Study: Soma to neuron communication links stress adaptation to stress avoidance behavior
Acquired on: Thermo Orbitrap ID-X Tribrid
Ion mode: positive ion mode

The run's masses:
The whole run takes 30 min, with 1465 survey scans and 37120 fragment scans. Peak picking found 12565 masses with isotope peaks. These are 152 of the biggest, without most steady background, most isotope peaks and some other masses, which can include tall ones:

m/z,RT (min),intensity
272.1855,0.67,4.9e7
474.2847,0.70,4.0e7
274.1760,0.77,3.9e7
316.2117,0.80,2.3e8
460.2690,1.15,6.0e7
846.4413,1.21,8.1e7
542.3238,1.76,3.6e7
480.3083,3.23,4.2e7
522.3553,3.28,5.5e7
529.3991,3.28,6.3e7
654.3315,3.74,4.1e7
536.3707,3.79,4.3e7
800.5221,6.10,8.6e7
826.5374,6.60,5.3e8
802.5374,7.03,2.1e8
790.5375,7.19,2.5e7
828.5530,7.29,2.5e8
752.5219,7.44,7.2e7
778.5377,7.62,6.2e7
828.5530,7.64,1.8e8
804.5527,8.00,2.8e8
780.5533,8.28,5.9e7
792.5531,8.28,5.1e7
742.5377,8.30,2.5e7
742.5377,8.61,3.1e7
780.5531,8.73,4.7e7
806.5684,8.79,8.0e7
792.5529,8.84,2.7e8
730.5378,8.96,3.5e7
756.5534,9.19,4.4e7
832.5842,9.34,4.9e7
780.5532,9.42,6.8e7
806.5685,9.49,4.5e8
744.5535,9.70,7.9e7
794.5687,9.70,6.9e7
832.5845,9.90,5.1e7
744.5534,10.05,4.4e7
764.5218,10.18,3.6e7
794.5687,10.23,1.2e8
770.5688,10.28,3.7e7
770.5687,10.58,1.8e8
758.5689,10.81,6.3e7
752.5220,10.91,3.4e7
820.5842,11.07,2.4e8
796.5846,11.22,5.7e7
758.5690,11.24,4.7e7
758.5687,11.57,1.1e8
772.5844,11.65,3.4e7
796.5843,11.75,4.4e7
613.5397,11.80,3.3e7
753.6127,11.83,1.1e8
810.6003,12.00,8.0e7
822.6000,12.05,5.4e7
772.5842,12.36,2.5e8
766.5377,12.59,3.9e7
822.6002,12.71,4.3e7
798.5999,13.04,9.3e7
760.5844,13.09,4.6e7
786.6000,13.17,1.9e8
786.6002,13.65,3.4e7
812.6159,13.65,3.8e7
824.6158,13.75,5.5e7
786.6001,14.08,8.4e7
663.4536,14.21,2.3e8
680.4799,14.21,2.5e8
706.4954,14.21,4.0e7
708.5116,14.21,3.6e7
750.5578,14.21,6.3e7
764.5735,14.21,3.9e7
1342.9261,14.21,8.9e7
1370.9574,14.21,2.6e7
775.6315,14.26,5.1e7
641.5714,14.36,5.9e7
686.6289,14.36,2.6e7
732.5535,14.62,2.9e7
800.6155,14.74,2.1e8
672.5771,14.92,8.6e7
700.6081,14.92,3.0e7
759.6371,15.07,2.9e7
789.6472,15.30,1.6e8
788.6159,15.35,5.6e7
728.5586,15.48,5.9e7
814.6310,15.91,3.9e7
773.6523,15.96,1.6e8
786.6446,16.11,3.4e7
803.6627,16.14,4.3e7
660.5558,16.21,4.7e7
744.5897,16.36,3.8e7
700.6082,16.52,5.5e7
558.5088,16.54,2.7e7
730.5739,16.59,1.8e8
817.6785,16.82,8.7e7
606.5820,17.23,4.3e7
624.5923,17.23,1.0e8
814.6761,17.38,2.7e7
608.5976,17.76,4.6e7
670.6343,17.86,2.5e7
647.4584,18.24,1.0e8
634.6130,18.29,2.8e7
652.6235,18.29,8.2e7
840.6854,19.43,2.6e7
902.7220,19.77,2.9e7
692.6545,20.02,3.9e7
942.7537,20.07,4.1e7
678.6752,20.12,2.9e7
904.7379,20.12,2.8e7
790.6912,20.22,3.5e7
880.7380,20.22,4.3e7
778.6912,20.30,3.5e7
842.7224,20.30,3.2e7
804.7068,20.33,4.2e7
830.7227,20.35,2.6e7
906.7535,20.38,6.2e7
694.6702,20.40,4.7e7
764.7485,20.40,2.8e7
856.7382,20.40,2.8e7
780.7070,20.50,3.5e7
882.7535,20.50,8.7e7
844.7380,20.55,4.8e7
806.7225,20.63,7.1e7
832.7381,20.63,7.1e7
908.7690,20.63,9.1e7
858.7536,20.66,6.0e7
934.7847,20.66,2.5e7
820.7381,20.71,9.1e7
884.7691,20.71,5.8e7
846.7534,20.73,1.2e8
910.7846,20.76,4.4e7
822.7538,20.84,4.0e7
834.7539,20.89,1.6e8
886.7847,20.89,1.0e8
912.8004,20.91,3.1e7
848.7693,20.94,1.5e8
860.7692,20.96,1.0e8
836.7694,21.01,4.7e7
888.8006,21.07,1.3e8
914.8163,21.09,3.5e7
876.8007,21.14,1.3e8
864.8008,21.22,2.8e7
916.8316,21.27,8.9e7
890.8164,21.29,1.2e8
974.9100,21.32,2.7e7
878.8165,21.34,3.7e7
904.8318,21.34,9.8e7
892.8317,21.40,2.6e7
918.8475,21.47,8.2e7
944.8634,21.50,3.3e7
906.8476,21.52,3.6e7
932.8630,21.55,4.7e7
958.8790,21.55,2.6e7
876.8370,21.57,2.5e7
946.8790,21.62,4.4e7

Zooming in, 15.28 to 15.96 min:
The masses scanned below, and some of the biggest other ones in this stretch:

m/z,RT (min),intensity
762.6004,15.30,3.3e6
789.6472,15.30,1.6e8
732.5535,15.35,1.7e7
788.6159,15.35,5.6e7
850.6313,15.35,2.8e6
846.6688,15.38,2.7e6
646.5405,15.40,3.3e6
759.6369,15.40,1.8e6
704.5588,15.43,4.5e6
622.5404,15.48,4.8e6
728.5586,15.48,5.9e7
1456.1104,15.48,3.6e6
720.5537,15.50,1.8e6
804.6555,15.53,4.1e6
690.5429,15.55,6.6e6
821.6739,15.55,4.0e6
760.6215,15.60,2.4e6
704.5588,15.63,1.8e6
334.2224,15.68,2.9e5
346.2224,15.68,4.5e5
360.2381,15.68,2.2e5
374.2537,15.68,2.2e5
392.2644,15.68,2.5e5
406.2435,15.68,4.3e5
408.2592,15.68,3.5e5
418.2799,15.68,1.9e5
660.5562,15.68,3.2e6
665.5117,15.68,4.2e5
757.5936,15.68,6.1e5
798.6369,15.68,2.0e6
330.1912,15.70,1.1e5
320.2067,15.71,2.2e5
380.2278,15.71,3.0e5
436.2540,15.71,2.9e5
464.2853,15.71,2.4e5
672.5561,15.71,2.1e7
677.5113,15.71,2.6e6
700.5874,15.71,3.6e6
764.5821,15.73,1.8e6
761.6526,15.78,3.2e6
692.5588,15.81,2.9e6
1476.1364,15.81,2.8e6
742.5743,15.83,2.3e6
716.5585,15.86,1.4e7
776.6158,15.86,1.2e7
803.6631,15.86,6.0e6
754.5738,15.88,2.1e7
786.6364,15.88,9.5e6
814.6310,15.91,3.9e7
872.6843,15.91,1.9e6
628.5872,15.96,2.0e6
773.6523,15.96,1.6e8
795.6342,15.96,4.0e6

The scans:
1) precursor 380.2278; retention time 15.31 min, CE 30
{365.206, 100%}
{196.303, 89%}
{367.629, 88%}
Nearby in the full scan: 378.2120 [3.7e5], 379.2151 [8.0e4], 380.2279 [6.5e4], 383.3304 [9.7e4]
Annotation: Best ion formula, uncertain: C17H34NO8+. This ion alone may not settle the call. Some main peaks are unassigned, so the spectrum may be mixed.

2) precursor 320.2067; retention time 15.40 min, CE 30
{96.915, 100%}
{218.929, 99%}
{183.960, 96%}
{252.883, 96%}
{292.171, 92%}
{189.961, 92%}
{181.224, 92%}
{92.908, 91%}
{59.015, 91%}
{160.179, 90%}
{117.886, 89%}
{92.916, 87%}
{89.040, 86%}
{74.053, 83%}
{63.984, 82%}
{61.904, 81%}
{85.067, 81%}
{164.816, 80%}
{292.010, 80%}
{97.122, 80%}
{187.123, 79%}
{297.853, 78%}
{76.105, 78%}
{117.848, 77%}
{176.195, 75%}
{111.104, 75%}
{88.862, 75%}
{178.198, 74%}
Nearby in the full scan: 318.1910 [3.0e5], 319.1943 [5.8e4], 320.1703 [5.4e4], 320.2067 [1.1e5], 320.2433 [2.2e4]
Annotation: Best ion formula, uncertain: C15H30NO6+. This ion alone may not settle the call. Some main peaks are unassigned, so the spectrum may be mixed.

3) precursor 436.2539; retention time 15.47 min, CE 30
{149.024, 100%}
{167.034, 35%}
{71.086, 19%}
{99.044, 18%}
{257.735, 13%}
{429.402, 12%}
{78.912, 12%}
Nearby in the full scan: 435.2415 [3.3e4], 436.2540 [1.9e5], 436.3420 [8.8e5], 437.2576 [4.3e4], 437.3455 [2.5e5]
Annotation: Small ions: 99.044 C5H7O2+, 71.086 C5H11+. Formula: undetermined. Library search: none. The spectrum may be mixed.

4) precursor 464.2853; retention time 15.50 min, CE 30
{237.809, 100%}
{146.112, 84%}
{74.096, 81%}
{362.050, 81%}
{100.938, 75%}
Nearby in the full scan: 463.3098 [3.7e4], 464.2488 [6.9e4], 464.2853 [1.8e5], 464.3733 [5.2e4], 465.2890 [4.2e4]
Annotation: Best ion formula, uncertain: C22H42NO9+. This ion alone may not settle the call. Some main peaks are unassigned, so the spectrum may be mixed.

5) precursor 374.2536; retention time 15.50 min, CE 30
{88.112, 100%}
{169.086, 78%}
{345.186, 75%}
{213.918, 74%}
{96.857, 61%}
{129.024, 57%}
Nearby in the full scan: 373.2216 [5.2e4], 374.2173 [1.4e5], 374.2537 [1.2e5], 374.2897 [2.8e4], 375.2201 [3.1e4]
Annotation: Best ion formula, uncertain: C19H36NO6+. This scan alone may not settle the call. Some main peaks are unassigned, so the spectrum may be mixed. The spectrum may be mixed.

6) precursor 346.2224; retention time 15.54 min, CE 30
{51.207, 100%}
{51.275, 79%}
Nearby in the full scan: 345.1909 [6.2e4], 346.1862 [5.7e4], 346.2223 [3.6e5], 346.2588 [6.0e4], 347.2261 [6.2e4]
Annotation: Best ion formula, uncertain: C17H32NO6+. This scan alone may not settle the call. Some main peaks are unassigned, so the spectrum may be mixed.

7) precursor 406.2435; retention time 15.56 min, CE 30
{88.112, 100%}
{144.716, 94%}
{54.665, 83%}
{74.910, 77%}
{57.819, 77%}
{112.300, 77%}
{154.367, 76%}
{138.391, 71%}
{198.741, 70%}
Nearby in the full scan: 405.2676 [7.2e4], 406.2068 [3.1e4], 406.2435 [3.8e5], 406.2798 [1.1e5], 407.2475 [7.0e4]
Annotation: Best ion formula, uncertain: C19H36NO8+. This scan alone may not settle the call. Some main peaks are unassigned, so the spectrum may be mixed.

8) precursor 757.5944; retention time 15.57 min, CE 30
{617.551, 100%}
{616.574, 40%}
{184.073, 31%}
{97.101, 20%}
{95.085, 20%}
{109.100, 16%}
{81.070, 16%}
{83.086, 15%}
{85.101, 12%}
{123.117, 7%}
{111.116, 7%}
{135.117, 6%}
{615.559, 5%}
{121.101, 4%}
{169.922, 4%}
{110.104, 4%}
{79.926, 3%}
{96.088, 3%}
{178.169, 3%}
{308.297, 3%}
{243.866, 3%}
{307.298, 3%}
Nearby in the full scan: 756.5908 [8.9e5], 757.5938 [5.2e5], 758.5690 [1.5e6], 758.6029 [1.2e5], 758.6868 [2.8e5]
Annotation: Best ion formula, uncertain: C43H83NO7P+. What was isolated is the M+1 isotope of that ion. Estimated probability 0.71.

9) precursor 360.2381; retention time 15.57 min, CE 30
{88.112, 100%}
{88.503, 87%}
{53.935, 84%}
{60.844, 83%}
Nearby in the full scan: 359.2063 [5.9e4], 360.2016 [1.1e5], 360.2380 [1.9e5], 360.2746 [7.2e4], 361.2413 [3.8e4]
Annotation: Composition C18H34NO6+; not identified further. This scan alone may not settle the call. Some main peaks are unassigned, so the spectrum may be mixed. The spectrum may be mixed.

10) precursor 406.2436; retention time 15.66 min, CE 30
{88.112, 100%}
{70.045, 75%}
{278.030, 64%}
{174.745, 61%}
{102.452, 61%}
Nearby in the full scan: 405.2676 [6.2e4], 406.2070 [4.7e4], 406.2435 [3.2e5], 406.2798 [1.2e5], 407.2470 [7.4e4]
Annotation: Best ion formula, uncertain: C19H36NO8+. This scan alone may not settle the call. Some main peaks are unassigned, so the spectrum may be mixed.

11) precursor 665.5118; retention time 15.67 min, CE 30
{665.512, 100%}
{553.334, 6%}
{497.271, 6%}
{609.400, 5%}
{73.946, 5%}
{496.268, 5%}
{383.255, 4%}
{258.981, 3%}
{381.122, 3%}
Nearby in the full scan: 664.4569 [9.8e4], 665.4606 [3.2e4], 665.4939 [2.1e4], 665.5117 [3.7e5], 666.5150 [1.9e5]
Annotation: Composition C41H70NaO5+; not identified further. This ion alone may not settle the call.

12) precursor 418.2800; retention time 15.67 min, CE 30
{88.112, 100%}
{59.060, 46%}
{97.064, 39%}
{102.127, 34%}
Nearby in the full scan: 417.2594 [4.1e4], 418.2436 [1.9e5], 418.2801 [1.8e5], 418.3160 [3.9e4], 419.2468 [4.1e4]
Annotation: Best ion formula, uncertain: C21H40NO7+. This scan alone may not settle the call. Estimated probability 0.83. The spectrum may be mixed.
Fragment ions:
88.112: C5H14N+
97.064: C6H9O+
102.127: C6H16N+

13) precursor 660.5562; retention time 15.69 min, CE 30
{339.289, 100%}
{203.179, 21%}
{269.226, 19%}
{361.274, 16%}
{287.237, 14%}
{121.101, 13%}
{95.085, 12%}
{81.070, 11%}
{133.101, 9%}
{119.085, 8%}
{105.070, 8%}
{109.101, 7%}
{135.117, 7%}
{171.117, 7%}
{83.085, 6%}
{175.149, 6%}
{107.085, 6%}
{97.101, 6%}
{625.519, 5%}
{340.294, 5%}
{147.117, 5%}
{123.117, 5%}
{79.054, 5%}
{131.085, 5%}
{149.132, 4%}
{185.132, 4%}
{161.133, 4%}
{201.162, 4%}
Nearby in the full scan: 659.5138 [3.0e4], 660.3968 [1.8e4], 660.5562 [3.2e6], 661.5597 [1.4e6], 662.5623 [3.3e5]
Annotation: diacylglycerol; DG 18:1_20:4; C41H70O5; [M+NH4]+.
Fragment ions:
79.054: C6H7+
81.070: C6H9+
83.085: C6H11+
95.085: C7H11+
97.101: C7H13+
105.070: C8H9+
107.085: C8H11+
109.101: C8H13+
119.085: C9H11+
121.101: C9H13+
123.117: C9H15+
131.085: C10H11+
133.101: C10H13+
135.117: C10H15+
147.117: C11H15+
149.132: C11H17+
161.133: C12H17+
171.117: C13H15+
175.149: C13H19+
185.132: C14H17+
203.179: C15H23+
269.226: C20H29+
287.237: C20H31O+
339.289: C21H39O3+
361.274: C23H37O3+
625.519: C41H69O4+ loss of H2O + NH3

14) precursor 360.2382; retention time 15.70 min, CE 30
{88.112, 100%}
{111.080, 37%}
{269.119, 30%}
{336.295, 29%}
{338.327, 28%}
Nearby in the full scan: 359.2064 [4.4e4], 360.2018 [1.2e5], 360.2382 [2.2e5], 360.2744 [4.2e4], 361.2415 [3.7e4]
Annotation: Best ion formula, uncertain: C18H34NO6+. Estimated probability 0.52.
Fragment ions:
88.112: C5H14N+
111.080: C7H11O+

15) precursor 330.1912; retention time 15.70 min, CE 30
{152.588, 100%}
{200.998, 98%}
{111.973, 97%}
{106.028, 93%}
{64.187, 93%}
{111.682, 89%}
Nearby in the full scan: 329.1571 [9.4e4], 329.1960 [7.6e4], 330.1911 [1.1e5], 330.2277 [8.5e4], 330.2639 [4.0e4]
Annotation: Best ion formula, uncertain: C16H28NO6+. This scan alone may not settle the call. Some main peaks are unassigned, so the spectrum may be mixed. The spectrum may be mixed.

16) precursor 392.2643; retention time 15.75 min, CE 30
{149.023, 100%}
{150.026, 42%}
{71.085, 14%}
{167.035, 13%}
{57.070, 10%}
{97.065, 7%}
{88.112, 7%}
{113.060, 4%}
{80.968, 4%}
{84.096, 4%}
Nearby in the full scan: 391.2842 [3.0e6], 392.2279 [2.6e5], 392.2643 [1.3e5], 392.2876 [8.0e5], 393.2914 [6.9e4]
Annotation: Best ion formula, uncertain: C19H38NO7+. This ion alone may not settle the call. Estimated probability 0.66. The spectrum may be mixed.
Fragment ions:
57.070: C4H9+
71.085: C5H11+
88.112: C5H14N+
97.065: C6H9O+
149.023: C8H5O3+

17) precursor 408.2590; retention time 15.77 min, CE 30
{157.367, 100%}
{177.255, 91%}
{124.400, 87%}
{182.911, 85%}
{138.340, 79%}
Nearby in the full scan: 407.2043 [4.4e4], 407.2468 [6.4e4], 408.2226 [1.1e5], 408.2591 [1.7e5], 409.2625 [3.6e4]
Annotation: Best ion formula, uncertain: C19H38NO8+. This scan alone may not settle the call. Some main peaks are unassigned, so the spectrum may be mixed.

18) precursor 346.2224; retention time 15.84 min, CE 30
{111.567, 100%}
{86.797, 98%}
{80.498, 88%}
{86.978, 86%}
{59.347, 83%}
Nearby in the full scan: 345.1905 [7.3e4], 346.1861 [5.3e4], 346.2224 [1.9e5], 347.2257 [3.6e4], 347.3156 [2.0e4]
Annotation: Best ion formula, uncertain: C17H32NO6+. This scan alone may not settle the call. Some main peaks are unassigned, so the spectrum may be mixed.

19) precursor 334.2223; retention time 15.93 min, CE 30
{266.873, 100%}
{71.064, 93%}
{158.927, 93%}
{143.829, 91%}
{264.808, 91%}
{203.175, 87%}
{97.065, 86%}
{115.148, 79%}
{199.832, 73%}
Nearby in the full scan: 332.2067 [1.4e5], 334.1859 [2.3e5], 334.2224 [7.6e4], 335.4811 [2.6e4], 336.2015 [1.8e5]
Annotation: Best ion formula, uncertain: C16H32NO6+. This scan alone may not settle the call. Some main peaks are unassigned, so the spectrum may be mixed. The spectrum may be mixed.

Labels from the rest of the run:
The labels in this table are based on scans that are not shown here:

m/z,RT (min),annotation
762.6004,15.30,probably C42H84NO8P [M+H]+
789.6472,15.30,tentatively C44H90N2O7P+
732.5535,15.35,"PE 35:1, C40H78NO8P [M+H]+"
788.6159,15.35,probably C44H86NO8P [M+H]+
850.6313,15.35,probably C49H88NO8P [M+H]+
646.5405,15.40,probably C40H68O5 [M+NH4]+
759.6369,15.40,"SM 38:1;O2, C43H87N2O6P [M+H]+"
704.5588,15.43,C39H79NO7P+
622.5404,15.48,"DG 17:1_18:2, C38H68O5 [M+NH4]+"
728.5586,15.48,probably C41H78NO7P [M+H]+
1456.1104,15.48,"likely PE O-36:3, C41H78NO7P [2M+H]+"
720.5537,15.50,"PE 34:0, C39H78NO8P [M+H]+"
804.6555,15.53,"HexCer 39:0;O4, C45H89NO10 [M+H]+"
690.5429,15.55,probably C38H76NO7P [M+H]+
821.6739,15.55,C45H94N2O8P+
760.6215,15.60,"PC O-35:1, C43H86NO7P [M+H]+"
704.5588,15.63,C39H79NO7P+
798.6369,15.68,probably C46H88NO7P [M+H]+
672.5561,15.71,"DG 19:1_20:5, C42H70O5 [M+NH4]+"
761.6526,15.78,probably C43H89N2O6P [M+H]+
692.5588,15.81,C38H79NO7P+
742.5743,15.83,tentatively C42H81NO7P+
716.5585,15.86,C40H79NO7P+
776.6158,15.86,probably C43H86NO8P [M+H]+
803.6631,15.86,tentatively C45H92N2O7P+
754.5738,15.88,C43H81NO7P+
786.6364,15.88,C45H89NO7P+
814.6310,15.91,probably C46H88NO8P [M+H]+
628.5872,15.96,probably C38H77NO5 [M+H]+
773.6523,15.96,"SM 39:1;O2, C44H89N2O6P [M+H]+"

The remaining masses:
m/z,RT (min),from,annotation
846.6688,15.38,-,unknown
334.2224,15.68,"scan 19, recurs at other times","tentatively C16H32NO6+ (the spectrum may be mixed) (perhaps background, or a peak's tail)"
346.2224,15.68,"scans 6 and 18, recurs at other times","tentatively C17H32NO6+ (the spectrum may be mixed) (perhaps background, or a peak's tail)"
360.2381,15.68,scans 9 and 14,probably C18H34NO6+ (the spectrum may be mixed)
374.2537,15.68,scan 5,tentatively C19H36NO6+ (the spectrum may be mixed)
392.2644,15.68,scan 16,tentatively C19H38NO7+ (the spectrum may be mixed)
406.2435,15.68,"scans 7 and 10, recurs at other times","tentatively C19H36NO8+ (the spectrum may be mixed) (perhaps background, or a peak's tail)"
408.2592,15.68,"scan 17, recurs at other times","tentatively C19H38NO8+ (the spectrum may be mixed) (perhaps background, or a peak's tail)"
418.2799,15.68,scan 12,tentatively C21H40NO7+ (the spectrum may be mixed)
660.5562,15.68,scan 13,"DG 18:1_20:4, C41H70O5 [M+NH4]+"
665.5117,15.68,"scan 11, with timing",probably [M+Na]+ of the molecule that gives 660.5562 (DG 18:1_20:4)
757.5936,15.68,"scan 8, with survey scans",probably an isotope peak of 756.5896
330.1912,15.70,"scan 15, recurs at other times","tentatively C16H28NO6+ (the spectrum may be mixed) (perhaps background, or a peak's tail)"
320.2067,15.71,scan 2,tentatively C15H30NO6+ (the spectrum may be mixed)
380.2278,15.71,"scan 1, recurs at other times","tentatively C17H34NO8+ (the spectrum may be mixed) (perhaps background, or a peak's tail)"
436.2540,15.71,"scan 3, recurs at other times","unknown (perhaps background, or a peak's tail)"
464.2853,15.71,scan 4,tentatively C22H42NO9+ (the spectrum may be mixed)
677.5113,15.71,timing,probably [M+Na]+ of the molecule that gives 672.5561 (DG 19:1_20:5)
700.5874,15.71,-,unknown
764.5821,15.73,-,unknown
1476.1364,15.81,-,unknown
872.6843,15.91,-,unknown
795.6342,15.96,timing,probably [M+Na]+ of the molecule that gives 773.6523 (SM 39:1;O2)

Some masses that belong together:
- At 15.68 min, 2 masses probably come from one molecule, DG 18:1_20:4 (C41H70O5): 660.5562 [M+NH4]+ and 665.5117 [M+Na]+.
- At 15.71 min, 2 masses probably come from one molecule, DG 19:1_20:5 (C42H70O5): 672.5561 [M+NH4]+ and 677.5113 [M+Na]+.
- At 15.96 min, 2 masses probably come from one molecule, SM 39:1;O2 (C44H89N2O6P): 773.6523 [M+H]+ and 795.6342 [M+Na]+.